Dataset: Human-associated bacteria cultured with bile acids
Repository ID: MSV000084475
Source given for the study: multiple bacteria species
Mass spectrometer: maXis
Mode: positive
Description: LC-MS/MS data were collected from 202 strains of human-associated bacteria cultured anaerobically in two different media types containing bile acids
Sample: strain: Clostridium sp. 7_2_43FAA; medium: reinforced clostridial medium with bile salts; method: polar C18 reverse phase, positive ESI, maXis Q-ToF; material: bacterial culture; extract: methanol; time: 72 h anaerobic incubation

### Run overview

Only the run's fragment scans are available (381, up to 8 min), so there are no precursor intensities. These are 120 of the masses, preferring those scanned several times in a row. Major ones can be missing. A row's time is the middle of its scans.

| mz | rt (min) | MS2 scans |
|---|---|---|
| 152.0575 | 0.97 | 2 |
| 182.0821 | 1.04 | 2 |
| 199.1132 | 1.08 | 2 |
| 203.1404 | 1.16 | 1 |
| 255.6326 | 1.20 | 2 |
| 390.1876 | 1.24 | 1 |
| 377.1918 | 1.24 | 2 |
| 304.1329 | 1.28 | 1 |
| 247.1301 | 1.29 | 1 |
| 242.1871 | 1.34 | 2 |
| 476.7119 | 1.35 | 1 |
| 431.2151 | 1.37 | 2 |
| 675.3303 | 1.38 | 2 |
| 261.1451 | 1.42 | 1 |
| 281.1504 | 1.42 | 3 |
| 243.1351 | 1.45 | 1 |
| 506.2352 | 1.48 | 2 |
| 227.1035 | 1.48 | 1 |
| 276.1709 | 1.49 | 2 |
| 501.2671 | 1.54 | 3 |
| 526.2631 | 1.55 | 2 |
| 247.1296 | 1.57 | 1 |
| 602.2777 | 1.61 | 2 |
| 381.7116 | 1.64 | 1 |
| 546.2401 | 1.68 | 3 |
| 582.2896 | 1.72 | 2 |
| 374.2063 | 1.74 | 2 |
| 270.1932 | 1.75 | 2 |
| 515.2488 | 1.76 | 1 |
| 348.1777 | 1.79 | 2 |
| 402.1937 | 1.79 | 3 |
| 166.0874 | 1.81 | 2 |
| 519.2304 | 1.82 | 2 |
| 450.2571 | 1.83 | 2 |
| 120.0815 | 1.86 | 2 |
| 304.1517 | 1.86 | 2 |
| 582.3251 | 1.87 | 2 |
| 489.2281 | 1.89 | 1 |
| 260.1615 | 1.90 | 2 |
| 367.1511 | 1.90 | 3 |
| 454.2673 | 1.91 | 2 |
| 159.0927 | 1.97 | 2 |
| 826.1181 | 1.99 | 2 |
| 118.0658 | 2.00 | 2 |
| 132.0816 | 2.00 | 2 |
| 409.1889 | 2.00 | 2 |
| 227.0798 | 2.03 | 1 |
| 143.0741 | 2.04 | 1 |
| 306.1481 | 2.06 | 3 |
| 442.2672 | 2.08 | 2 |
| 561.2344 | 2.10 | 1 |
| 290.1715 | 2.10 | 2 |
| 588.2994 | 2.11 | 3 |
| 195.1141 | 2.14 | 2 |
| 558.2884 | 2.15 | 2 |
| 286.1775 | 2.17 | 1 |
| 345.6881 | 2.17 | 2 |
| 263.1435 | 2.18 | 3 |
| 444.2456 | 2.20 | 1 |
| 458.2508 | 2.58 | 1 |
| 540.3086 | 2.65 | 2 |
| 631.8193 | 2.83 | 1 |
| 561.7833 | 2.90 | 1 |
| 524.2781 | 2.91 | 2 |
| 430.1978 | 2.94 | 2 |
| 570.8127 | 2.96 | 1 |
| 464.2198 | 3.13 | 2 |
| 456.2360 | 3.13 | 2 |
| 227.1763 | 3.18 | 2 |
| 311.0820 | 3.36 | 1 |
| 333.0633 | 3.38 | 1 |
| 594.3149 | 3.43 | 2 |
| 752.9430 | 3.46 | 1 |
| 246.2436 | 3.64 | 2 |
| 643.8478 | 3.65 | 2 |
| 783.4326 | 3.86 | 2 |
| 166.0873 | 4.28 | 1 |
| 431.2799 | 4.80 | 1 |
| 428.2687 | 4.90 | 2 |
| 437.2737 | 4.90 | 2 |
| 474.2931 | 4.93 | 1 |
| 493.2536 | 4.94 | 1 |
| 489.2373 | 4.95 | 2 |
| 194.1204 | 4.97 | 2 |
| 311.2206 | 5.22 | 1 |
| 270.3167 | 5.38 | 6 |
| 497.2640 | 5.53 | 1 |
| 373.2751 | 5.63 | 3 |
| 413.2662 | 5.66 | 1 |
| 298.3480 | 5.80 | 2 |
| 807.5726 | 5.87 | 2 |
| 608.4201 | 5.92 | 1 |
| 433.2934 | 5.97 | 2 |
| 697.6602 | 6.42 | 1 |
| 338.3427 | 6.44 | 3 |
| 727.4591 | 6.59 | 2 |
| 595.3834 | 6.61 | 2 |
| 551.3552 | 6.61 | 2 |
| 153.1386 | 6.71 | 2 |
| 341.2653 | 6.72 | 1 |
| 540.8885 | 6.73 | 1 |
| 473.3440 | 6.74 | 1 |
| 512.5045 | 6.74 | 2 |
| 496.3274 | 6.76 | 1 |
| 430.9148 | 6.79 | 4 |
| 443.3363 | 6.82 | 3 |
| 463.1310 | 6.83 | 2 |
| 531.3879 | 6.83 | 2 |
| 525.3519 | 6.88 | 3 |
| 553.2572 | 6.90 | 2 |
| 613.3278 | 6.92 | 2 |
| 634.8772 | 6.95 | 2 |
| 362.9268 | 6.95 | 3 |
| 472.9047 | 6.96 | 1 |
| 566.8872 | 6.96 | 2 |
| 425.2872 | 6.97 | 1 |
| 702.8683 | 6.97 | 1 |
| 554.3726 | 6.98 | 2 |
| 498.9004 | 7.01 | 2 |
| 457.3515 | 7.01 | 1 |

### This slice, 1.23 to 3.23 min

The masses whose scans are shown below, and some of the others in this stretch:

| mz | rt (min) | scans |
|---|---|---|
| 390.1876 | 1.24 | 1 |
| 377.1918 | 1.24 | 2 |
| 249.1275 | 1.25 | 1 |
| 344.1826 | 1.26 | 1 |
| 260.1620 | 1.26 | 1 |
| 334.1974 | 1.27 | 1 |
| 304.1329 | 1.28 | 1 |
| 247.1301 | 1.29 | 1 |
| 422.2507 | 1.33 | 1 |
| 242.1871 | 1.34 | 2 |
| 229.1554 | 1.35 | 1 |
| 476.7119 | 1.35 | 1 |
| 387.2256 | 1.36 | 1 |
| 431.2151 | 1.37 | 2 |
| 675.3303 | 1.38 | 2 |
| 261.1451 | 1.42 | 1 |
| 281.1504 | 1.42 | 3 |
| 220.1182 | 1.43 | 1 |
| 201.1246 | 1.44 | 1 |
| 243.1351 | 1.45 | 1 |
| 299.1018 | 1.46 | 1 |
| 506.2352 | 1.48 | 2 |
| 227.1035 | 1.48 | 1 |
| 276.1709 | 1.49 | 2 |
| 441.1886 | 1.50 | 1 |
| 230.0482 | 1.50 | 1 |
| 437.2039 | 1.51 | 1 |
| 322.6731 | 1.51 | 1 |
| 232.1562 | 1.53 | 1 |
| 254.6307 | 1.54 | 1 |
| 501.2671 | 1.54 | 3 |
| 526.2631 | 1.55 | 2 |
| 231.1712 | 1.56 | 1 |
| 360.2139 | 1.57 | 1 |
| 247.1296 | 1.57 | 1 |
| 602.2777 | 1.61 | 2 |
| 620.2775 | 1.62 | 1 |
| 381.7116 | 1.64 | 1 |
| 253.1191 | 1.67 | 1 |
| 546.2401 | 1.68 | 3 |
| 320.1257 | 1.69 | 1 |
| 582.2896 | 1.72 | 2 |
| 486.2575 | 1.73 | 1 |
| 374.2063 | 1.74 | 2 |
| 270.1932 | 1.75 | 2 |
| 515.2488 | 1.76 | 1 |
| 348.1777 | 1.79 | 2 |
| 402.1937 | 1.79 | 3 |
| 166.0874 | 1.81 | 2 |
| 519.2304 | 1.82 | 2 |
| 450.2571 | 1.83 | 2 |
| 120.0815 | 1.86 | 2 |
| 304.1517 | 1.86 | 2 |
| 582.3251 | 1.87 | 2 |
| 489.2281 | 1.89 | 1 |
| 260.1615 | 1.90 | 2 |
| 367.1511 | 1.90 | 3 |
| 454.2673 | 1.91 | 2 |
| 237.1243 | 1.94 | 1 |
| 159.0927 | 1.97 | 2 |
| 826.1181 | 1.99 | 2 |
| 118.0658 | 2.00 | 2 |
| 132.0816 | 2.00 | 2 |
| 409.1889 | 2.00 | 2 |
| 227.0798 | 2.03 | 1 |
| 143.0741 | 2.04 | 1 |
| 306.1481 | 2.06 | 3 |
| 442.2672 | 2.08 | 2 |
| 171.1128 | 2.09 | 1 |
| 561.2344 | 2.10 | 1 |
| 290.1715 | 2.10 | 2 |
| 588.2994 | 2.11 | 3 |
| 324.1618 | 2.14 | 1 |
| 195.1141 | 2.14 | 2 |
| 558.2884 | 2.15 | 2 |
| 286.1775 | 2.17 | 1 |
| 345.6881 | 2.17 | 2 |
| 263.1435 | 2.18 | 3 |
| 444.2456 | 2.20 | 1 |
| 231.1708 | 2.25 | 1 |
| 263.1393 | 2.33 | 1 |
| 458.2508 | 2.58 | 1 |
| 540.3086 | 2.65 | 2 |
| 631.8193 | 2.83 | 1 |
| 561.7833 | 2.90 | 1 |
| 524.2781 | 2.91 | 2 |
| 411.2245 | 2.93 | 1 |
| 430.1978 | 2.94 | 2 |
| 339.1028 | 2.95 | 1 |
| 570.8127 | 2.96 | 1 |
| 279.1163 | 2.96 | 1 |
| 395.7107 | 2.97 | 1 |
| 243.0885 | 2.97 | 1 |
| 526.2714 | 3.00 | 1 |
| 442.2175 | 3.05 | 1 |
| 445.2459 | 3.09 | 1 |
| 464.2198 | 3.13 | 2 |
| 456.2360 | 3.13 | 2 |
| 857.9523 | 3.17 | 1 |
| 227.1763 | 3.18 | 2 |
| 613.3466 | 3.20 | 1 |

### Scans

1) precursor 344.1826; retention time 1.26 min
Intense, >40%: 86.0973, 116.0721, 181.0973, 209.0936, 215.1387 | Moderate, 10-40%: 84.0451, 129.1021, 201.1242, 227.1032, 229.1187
Ion formula C15H26N3O6+; adduct and structure open. Estimated probability 1.00.
Annotated peaks:
84.0451 C4H6NO+
86.0973 C5H12N+
116.0721 C5H10NO2+
201.1242 C9H17N2O3+
209.0936 C10H13N2O3+
227.1032 C10H15N2O4+
229.1187 C10H17N2O4+

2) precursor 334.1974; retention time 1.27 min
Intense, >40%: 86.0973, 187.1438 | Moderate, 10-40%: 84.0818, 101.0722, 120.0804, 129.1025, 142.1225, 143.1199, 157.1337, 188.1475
C14H28N3O6+; most likely C14H27N3O6 as [M+H]+. No structure assigned.

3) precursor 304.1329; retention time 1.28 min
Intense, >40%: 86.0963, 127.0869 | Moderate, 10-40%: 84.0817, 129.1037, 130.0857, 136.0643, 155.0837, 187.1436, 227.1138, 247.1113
C12H22N3O4S+; most likely C12H21N3O4S as [M+H]+. No structure assigned. This scan alone may not settle the call. Estimated probability 0.71.
Possible structures for C12H21N3O4S [M+H]+ (probability):
Gly-Pro-Met, CSCCC(NC(=O)C1CCCN1C(=O)CN)C(=O)O, p=0.12
something else, p=0.88
Annotated peaks:
84.0817 C5H10N+
86.0963 C5H12N+
127.0869 C6H11N2O+
129.1037 C6H13N2O+
136.0643 C7H8N2O+•

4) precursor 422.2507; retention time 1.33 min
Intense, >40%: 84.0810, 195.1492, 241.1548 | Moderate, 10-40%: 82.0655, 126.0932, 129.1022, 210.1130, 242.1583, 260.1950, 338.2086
C18H36N3O8+; most likely C18H35N3O8 as [M+H]+. No structure assigned.

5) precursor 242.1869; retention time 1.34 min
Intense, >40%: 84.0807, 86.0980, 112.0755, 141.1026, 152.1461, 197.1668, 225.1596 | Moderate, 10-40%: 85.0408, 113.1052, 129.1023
Ion formula C12H24N3O2+; adduct and structure open. This scan alone may not settle the call. Estimated probability 0.92.
Possible structures (probability):
H-Lys-Leu-OH, CC(C)CC(NC(=O)C(N)CCCCN)C(=O)O as [M+H-H2O]+, p=0.12
3-(4-aminobutyl)-6-(2-methylpropyl)piperazine-2,5-dione, CC(C)CC1NC(=O)C(CCCCN)NC1=O as [M+H]+, p=0.04
Lysyl-Isoleucine, CCC(C)C(NC(=O)C(N)CCCCN)C(=O)O as [M+H-H2O]+, p=0.03
something else, p=0.81
Annotated peaks:
84.0807 C5H10N+
85.0408 C3H5N2O+
86.0980 C5H12N+
129.1023 C6H13N2O+
141.1026 C7H13N2O+
197.1668 C11H21N2O+

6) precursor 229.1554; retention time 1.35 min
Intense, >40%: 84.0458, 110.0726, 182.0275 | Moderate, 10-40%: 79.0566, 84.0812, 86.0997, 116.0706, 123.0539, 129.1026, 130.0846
Best ion formula, uncertain: C11H21N2O3+. This scan alone may not settle the call. Much of the strong signal is not assigned to this ion.

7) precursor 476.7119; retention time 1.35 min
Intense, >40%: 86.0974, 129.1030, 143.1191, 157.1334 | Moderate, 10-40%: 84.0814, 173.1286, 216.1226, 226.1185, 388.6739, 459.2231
Small ions: 86.0974 C5H12N+, 84.0814 C5H10N+. No formula scored well. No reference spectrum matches.

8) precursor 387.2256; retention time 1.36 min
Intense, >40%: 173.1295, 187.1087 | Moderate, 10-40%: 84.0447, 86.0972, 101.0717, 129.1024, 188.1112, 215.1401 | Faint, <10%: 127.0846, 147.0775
Best ion formula, uncertain: C17H31N4O6+. Estimated probability 0.67.
Annotated peaks:
84.0447 C4H6NO+
86.0972 C5H12N+
101.0717 C4H9N2O+
129.1024 C6H13N2O+
147.0775 C5H11N2O3+
173.1295 C8H17N2O2+
187.1087 C8H15N2O3+
215.1401 C10H19N2O3+

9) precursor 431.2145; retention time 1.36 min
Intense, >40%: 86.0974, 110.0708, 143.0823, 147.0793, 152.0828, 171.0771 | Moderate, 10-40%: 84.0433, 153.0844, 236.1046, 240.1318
Best ion formula, uncertain: C18H31N4O8+. This spectrum alone may not be enough to confirm it. Estimated probability 0.60.
Annotated peaks:
86.0974 C5H12N+
143.0823 C6H11N2O2+
147.0793 C8H9N3+•
152.0828 C7H10N3O+
171.0771 C7H11N2O3+
236.1046 C11H14N3O3+

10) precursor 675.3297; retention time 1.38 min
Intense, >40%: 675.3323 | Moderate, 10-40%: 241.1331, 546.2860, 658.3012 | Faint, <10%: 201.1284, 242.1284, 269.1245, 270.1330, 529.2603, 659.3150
C27H47N8O12+; most likely C27H46N8O12 as [M+H]+. No structure assigned. This scan alone may not settle the call. Estimated probability 0.79.
Possible structures for C27H46N8O12 [M+H]+ (probability):
CC(C)CC(NC(=O)C(CCC(=O)O)NC(=O)C(N)CCCN=C(N)N)C(=O)NC(CCC(=O)O)C(=O)NC(CCC(=O)O)C(=O)O, p=0.12
CCC(C)C(NC(=O)C(CCC(=O)O)NC(=O)C(N)CCCNC(=N)N)C(=O)NC(CCC(=O)O)C(=O)NC(CCC(=O)O)C(=O)O (in silico), p=0.03
something else, p=0.85
Annotated peaks:
201.1284 C14H17O+
269.1245 C10H21O8+
529.2603 C17H37N8O11+
546.2860 C26H38N6O7+•
659.3150 C27H45N7O12+•
675.3323 precursor

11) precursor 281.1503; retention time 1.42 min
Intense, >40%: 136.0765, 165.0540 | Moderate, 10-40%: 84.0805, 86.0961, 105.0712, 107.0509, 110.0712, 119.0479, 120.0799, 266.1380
Best ion formula, uncertain: C14H21N2O4+. Estimated probability 0.58. Class: Carboxylic acids and derivatives.
Annotated peaks:
84.0805 C5H10N+
105.0712 C8H9+
107.0509 C7H7O+
136.0765 C8H10NO+

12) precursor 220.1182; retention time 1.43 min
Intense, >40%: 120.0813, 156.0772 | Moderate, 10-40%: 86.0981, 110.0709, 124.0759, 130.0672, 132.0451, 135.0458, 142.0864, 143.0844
Best ion formula, uncertain: C9H18NO5+. Estimated probability 0.66.
Possible structures for C9H17NO5 [M+H]+ (probability):
pantothenic acid, CC(C)(CO)C(O)C(=O)NCCC(=O)O, p=0.11
something else, p=0.89
Annotated peaks:
86.0981 C5H12N+
120.0813 C8H10N+
124.0759 C7H10NO+
132.0451 C8H6NO+
135.0458 C8H7O2+
142.0864 C7H12NO2+

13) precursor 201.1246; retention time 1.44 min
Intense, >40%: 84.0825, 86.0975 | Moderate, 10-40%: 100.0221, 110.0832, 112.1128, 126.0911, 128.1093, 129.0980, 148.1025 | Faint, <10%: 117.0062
Best ion formula, uncertain: C9H17N2O3+. This scan alone may not settle the call.

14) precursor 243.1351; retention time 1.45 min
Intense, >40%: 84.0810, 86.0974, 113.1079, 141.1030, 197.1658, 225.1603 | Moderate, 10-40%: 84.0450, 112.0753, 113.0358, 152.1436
C11H19N2O4+; most likely C11H18N2O4 as [M+H]+. No structure assigned. Estimated probability 0.89.
Annotated peaks:
84.0450 C4H6NO+
84.0810 C5H10N+
86.0974 C5H12N+
113.0358 C4H5N2O2+
113.1079 C6H13N2+
141.1030 C7H13N2O+
152.1436 C10H18N+

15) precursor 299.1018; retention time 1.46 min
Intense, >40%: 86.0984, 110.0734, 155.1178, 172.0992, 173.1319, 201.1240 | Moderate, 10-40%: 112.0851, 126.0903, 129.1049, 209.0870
No formula scored well. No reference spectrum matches.

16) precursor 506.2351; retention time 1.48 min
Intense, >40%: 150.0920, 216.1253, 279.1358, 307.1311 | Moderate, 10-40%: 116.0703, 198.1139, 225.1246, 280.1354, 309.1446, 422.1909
C21H36N3O11+; most likely C21H35N3O11 as [M+H]+. No structure assigned. Estimated probability 0.74.
Possible structures for C21H35N3O11 [M+H]+ (probability):
CC(C)C(NCC(=O)C(O)C(O)C(O)CO)C(=O)NC(CCC(=O)O)C(=O)N1CCCC1C(=O)O (in silico), p=0.13
something else, p=0.87
Annotated peaks:
150.0920 C9H12NO+
198.1139 C10H16NO3+
216.1253 C10H18NO4+
225.1246 C11H17N2O3+
279.1358 C14H19N2O4+
280.1354 C18H18NO2+
422.1909 C17H30N2O10+•

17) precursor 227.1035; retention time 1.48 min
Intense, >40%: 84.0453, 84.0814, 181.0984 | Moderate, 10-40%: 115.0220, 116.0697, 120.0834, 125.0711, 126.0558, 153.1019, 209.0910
C10H15N2O4+; most likely C10H14N2O4 as [M+H]+. No structure assigned. This scan alone may not settle the call. Estimated probability 0.72.
Annotated peaks:
84.0453 C4H6NO+
84.0814 C5H10N+
125.0711 C6H9N2O+
126.0558 C6H8NO2+
181.0984 C9H13N2O2+

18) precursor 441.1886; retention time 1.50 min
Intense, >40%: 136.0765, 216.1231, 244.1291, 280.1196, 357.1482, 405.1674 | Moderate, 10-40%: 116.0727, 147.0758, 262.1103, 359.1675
C20H29N2O9+; most likely C20H28N2O9 as [M+H]+. No structure assigned. This scan alone may not settle the call. Estimated probability 0.82.
Possible structures for C20H28N2O9 [M+H]+ (probability):
O=C(CNC(Cc1ccc(O)cc1)C(=O)N1CCCC1C(=O)O)C(O)C(O)C(O)CO (in silico), p=0.06
O=C(O)C1CCCN1C(=O)C(Cc1ccc(O)cc1)NCC1(O)OC(CO)C(O)C1O (in silico), p=0.05
something else, p=0.89
Annotated peaks:
136.0765 C8H10NO+
262.1103 C14H16NO4+
280.1196 C14H18NO5+
357.1482 C19H21N2O5+
405.1674 C20H25N2O7+

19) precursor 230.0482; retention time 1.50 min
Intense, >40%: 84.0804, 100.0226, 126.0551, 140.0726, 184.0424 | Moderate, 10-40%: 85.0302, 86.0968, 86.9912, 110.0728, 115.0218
C9H12NO4S+; most likely C9H11NO4S as [M+H]+. No structure assigned. Estimated probability 0.70.
Annotated peaks:
84.0804 C5H10N+
86.9912 C3H3OS+
100.0226 C4H6NS+
115.0218 C5H7OS+
126.0551 C6H8NO2+
140.0726 C7H10NO2+

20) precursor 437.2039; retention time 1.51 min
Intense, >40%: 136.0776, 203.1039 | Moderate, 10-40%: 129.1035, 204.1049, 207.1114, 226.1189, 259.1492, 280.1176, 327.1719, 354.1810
Best ion formula, uncertain: C20H29N4O7+. This scan alone may not settle the call. Estimated probability 0.73.
Annotated peaks:
129.1035 C6H13N2O+
136.0776 C8H10NO+
203.1039 C8H15N2O4+
280.1176 C9H18N3O7+
327.1719 C19H23N2O3+
354.1810 C17H26N2O6+•

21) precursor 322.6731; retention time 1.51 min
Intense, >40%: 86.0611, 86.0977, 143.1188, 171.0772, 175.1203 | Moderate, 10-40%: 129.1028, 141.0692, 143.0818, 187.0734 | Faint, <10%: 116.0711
Small ions: 116.0711 C5H10NO2+, 86.0977 C5H12N+, 86.0611 C4H8NO+. No formula scored well. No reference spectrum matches.

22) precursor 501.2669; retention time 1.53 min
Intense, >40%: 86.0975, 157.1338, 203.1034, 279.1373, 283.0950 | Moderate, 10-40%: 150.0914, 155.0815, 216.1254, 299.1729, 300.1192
Best ion formula, uncertain: C21H37N6O8+. Estimated probability 0.55.
Possible structures for C21H36N6O8 [M+H]+ (probability):
CC(C)CC(NC(=O)C(C)N)C(=O)NC(CC(N)=O)C(=O)NC(CO)C(=O)N1CCCC1C(=O)O, p=0.15
CCC(C)C(N)C(=O)NC(C)C(=O)NCC(=O)NCC(=O)N1CCCC1C(=O)NC(CO)C(=O)O, p=0.05
something else, p=0.80
Annotated peaks:
86.0975 C5H12N+
150.0914 C7H10N4+•
155.0815 C5H9N5O+•
203.1034 C8H15N2O4+
279.1373 C14H19N2O4+
283.0950 C12H15N2O6+
300.1192 C10H16N6O5+•

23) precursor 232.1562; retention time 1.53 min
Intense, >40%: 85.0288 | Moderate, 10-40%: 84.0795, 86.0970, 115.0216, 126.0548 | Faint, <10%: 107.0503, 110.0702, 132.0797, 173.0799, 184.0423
Small ions: 86.0970 C5H12N+, 85.0288 C4H5O2+. No formula scored well. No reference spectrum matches.

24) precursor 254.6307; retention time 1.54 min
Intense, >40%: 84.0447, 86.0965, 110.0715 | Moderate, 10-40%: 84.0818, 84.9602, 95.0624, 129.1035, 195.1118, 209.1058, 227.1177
No formula scored well. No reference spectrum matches.

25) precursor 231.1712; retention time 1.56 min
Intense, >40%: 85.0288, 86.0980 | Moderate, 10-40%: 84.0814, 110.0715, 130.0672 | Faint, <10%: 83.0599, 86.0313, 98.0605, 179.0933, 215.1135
Tentatively ValylIsoleucine, CCC(C)C(NC(=O)C(N)C(C)C)C(=O)O or a related isomer (C11H22N2O3, [M+H]+). This scan alone may not settle the call. Estimated probability 0.56.
Annotated peaks:
84.0814 C5H10N+
85.0288 C4H5O2+
86.0980 C5H12N+
98.0605 C5H8NO+

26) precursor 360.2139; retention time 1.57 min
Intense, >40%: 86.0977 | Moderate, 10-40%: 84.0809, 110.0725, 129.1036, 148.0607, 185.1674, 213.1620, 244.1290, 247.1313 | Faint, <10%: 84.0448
C16H30N3O6+; most likely C16H29N3O6 as [M+H]+. No structure assigned. Estimated probability 0.81.
Possible structures for C16H29N3O6 [M+H]+ (probability):
Leu-Val-Glu, CC(C)CC(N)C(=O)NC(C(=O)NC(CCC(=O)O)C(=O)O)C(C)C, p=0.34
Ile-Val-Glu, CCC(C)C(N)C(=O)NC(C(=O)NC(CCC(=O)O)C(=O)O)C(C)C, p=0.14
Val-Ile-Glu, CCC(C)C(NC(=O)C(N)C(C)C)C(=O)NC(CCC(=O)O)C(=O)O, p=0.05
CCCC(NC(=O)C(N)CC(C)C)C(=O)NC(CCC(=O)O)C(=O)O (in silico), p=0.04
Val-Leu-Glu, CC(C)CC(NC(=O)C(N)C(C)C)C(=O)NC(CCC(=O)O)C(=O)O, p=0.03
something else, p=0.40
Annotated peaks:
84.0448 C4H6NO+
84.0809 C5H10N+
86.0977 C5H12N+
110.0725 C5H8N3+
129.1036 C6H13N2O+
148.0607 C5H10NO4+
213.1620 C11H21N2O2+
247.1313 C10H19N2O5+

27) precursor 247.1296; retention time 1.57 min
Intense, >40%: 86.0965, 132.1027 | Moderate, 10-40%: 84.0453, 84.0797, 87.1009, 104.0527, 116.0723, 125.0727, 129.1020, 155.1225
C10H19N2O5+; most likely C10H18N2O5 as [M+H]+. No structure assigned. This scan alone may not settle the call. Estimated probability 0.76.
Possible structures for C10H18N2O5 [M+H]+ (probability):
aspartylleucine, CC(C)CC(NC(=O)C(N)CC(=O)O)C(=O)O, p=0.06
Asp-Ile, CCC(C)C(NC(=O)C(N)CC(=O)O)C(=O)O, p=0.03
Leu-Asp, CC(C)CC(N)C(=O)NC(CC(=O)O)C(=O)O, p=0.03
something else, p=0.88
Annotated peaks:
84.0453 C4H6NO+
86.0965 C5H12N+
116.0723 C5H10NO2+
125.0727 C6H9N2O+
132.1027 C6H14NO2+

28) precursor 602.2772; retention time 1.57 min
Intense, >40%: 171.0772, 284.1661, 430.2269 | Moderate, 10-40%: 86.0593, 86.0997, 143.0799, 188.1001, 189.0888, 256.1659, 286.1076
C24H40N7O11+; most likely C24H39N7O11 as [M+H]+. No structure assigned. Estimated probability 0.89. Class: Carboxylic acids and derivatives. This scan alone may not settle the call.
Annotated peaks:
171.0772 C7H11N2O3+
256.1659 C10H20N6O2+•
284.1661 C18H22NO2+
286.1076 C12H12N7O2+
430.2269 C13H32N7O9+

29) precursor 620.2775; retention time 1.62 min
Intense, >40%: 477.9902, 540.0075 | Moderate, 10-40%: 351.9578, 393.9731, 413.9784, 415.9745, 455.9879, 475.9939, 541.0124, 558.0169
Ion formula C25H42N5O13+; adduct and structure open. This scan alone may not settle the call. Much of the strong signal is not assigned to this ion.

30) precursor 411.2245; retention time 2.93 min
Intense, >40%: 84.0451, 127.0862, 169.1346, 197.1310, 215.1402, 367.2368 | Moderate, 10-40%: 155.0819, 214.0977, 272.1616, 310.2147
Best ion formula, uncertain: C19H31N4O6+. This scan alone may not settle the call. Estimated probability 0.77.
Annotated peaks:
84.0451 C4H6NO+
155.0819 C7H11N2O2+
169.1346 C9H17N2O+
197.1310 C10H17N2O2+
214.0977 C9H14N2O4+•
215.1402 C10H19N2O3+
272.1616 C12H22N3O4+
310.2147 C16H28N3O3+
367.2368 C18H31N4O4+

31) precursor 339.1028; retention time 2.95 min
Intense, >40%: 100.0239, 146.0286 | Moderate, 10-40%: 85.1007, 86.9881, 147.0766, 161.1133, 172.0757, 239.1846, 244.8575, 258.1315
Best ion formula, uncertain: C15H19N2O5S+. This scan alone may not settle the call.

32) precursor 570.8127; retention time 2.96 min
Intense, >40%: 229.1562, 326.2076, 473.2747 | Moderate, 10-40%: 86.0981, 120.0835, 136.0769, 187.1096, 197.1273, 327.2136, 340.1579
Small ions: 136.0769 C8H10NO+. No formula scored well. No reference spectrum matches.

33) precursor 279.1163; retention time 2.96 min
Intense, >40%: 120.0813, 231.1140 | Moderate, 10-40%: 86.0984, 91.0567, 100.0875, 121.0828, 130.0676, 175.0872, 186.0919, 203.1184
Best ion formula, uncertain: C14H19N2O2S+. Estimated probability 0.62.
Annotated peaks:
120.0813 C8H10N+
175.0872 C10H11N2O+
186.0919 C12H12NO+
203.1184 C12H15N2O+
231.1140 C13H15N2O2+

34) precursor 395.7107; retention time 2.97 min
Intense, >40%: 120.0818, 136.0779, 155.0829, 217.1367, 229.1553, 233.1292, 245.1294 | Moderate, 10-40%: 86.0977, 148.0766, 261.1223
Small ions: 120.0818 C8H10N+, 86.0977 C5H12N+. No formula scored well. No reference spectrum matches.

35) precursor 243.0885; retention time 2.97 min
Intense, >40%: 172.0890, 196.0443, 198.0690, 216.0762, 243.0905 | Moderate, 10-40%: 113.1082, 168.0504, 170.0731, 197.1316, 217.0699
Best ion formula, uncertain: C12H11N4O2+.

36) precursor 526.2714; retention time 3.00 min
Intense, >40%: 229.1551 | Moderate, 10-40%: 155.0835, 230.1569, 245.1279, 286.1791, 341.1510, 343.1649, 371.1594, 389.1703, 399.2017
No formula scored well. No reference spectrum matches.

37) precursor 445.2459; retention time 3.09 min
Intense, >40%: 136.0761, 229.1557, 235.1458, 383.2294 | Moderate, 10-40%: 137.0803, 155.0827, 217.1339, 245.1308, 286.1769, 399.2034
No formula scored well. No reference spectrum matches.

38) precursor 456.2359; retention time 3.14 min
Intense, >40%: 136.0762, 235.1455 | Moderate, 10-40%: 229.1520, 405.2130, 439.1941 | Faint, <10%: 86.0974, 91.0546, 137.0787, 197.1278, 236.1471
Small ions: 91.0546 C7H7+, 86.0974 C5H12N+. No formula scored well. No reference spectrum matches.

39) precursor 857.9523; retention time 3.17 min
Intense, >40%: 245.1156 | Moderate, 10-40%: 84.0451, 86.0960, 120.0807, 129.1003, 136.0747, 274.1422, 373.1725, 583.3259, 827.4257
Small ions: 84.0451 C4H6NO+. No formula scored well. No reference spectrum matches.

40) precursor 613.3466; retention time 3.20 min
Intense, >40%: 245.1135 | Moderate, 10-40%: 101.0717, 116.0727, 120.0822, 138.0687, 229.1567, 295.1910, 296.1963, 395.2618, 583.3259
Small ions: 120.0822 C8H10N+, 101.0717 C4H9N2O+. No formula scored well. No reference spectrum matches.

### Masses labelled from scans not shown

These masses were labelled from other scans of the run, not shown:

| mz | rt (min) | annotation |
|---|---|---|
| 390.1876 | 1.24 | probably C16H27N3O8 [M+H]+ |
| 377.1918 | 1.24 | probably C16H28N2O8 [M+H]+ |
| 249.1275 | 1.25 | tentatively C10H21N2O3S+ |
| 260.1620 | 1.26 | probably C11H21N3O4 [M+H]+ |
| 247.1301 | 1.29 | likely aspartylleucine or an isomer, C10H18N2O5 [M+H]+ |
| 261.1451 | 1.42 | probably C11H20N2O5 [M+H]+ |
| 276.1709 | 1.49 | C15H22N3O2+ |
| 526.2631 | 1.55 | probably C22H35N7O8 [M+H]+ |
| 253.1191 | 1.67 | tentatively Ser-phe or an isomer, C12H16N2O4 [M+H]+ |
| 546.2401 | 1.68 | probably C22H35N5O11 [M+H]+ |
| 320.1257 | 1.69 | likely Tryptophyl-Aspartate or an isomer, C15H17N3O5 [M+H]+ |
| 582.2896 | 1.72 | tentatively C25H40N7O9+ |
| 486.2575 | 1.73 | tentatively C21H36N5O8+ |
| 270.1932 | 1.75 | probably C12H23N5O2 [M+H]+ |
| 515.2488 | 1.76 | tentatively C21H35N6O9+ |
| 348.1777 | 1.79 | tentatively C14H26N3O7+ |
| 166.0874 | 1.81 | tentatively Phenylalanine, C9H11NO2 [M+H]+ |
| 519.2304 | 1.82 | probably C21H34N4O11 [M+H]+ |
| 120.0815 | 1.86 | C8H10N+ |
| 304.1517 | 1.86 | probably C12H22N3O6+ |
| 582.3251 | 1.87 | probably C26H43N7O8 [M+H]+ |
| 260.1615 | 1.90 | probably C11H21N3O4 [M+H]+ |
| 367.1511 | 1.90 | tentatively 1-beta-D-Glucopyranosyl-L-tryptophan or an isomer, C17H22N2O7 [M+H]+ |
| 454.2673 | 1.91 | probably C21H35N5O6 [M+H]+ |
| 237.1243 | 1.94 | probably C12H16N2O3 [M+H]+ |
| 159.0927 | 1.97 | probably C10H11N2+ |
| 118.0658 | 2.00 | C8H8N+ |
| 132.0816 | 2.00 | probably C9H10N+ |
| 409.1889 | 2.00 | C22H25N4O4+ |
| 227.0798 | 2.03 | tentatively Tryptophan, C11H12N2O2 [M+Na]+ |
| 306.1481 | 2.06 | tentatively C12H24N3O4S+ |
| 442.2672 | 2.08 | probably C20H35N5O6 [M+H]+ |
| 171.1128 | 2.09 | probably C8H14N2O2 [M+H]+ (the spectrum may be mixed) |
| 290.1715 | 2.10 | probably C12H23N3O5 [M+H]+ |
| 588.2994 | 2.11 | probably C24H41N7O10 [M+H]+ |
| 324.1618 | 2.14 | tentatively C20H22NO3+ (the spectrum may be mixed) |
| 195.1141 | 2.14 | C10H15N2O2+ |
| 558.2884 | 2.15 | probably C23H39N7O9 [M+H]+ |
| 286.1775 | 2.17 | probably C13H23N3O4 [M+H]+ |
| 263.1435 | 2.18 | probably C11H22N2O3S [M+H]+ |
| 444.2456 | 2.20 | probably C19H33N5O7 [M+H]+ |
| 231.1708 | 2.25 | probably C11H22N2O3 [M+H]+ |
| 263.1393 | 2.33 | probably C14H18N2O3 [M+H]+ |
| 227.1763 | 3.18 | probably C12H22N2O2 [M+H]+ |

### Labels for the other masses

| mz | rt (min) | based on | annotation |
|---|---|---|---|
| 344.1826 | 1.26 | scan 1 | C15H26N3O6+ |
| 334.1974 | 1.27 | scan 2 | probably C14H27N3O6 [M+H]+ |
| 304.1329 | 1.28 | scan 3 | probably C12H21N3O4S [M+H]+ |
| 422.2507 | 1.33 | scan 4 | probably C18H35N3O8 [M+H]+ |
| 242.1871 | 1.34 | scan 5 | probably C12H24N3O2+ |
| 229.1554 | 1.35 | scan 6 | tentatively C11H21N2O3+ (the spectrum may be mixed) |
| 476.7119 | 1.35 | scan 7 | unassigned |
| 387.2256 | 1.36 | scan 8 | tentatively C17H31N4O6+ |
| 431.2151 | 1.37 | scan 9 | tentatively C18H31N4O8+ |
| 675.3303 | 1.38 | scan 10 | probably C27H46N8O12 [M+H]+ |
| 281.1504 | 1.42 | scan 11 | tentatively C14H21N2O4+ |
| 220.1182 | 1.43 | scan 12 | tentatively C9H18NO5+ |
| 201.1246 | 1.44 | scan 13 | tentatively C9H17N2O3+ |
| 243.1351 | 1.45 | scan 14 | probably C11H18N2O4 [M+H]+ |
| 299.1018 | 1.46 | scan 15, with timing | probably [M+K]+ of the molecule that gives 261.1451 (C11H20N2O5) |
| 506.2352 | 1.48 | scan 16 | probably C21H35N3O11 [M+H]+ |
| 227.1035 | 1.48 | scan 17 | probably C10H14N2O4 [M+H]+ |
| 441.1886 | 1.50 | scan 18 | probably C20H28N2O9 [M+H]+ |
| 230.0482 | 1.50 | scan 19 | probably C9H11NO4S [M+H]+ |
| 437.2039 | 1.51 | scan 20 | tentatively C20H29N4O7+ |
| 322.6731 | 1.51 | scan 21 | unassigned |
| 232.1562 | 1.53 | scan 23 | unassigned |
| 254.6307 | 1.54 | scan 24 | unassigned |
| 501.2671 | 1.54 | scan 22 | tentatively C21H37N6O8+ |
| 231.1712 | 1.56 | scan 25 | tentatively ValylIsoleucine or an isomer, C11H22N2O3 [M+H]+ |
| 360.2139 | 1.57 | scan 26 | probably C16H29N3O6 [M+H]+ |
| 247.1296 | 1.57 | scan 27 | probably C10H18N2O5 [M+H]+ |
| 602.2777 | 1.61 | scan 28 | probably C24H39N7O11 [M+H]+ |
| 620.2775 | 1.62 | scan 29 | probably C25H42N5O13+ (the spectrum may be mixed) |
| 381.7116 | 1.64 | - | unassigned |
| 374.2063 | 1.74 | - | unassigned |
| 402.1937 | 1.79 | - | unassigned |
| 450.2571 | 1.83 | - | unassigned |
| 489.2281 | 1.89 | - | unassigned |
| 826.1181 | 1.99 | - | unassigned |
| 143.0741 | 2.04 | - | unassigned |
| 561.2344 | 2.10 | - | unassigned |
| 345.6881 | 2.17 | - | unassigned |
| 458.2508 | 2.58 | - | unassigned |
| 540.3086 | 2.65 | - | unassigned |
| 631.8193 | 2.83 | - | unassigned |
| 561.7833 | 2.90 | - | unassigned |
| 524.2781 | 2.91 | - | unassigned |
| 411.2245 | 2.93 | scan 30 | tentatively C19H31N4O6+ |
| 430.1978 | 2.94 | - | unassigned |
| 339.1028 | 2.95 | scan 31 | tentatively C15H19N2O5S+ |
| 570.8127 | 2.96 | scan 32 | unassigned |
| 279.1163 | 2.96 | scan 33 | tentatively C14H19N2O2S+ |
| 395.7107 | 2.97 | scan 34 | unassigned |
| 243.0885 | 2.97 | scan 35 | tentatively C12H11N4O2+ |
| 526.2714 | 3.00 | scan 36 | unassigned |
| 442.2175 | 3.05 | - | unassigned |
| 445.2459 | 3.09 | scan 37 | unassigned |
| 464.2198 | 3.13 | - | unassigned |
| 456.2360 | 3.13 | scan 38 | unassigned |
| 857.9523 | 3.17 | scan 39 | unassigned |
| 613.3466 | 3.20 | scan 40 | unassigned |

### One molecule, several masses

- At 1.42 min, 2 masses probably come from one molecule, C11H20N2O5: 261.1451 [M+H]+ and 299.1018 [M+K]+.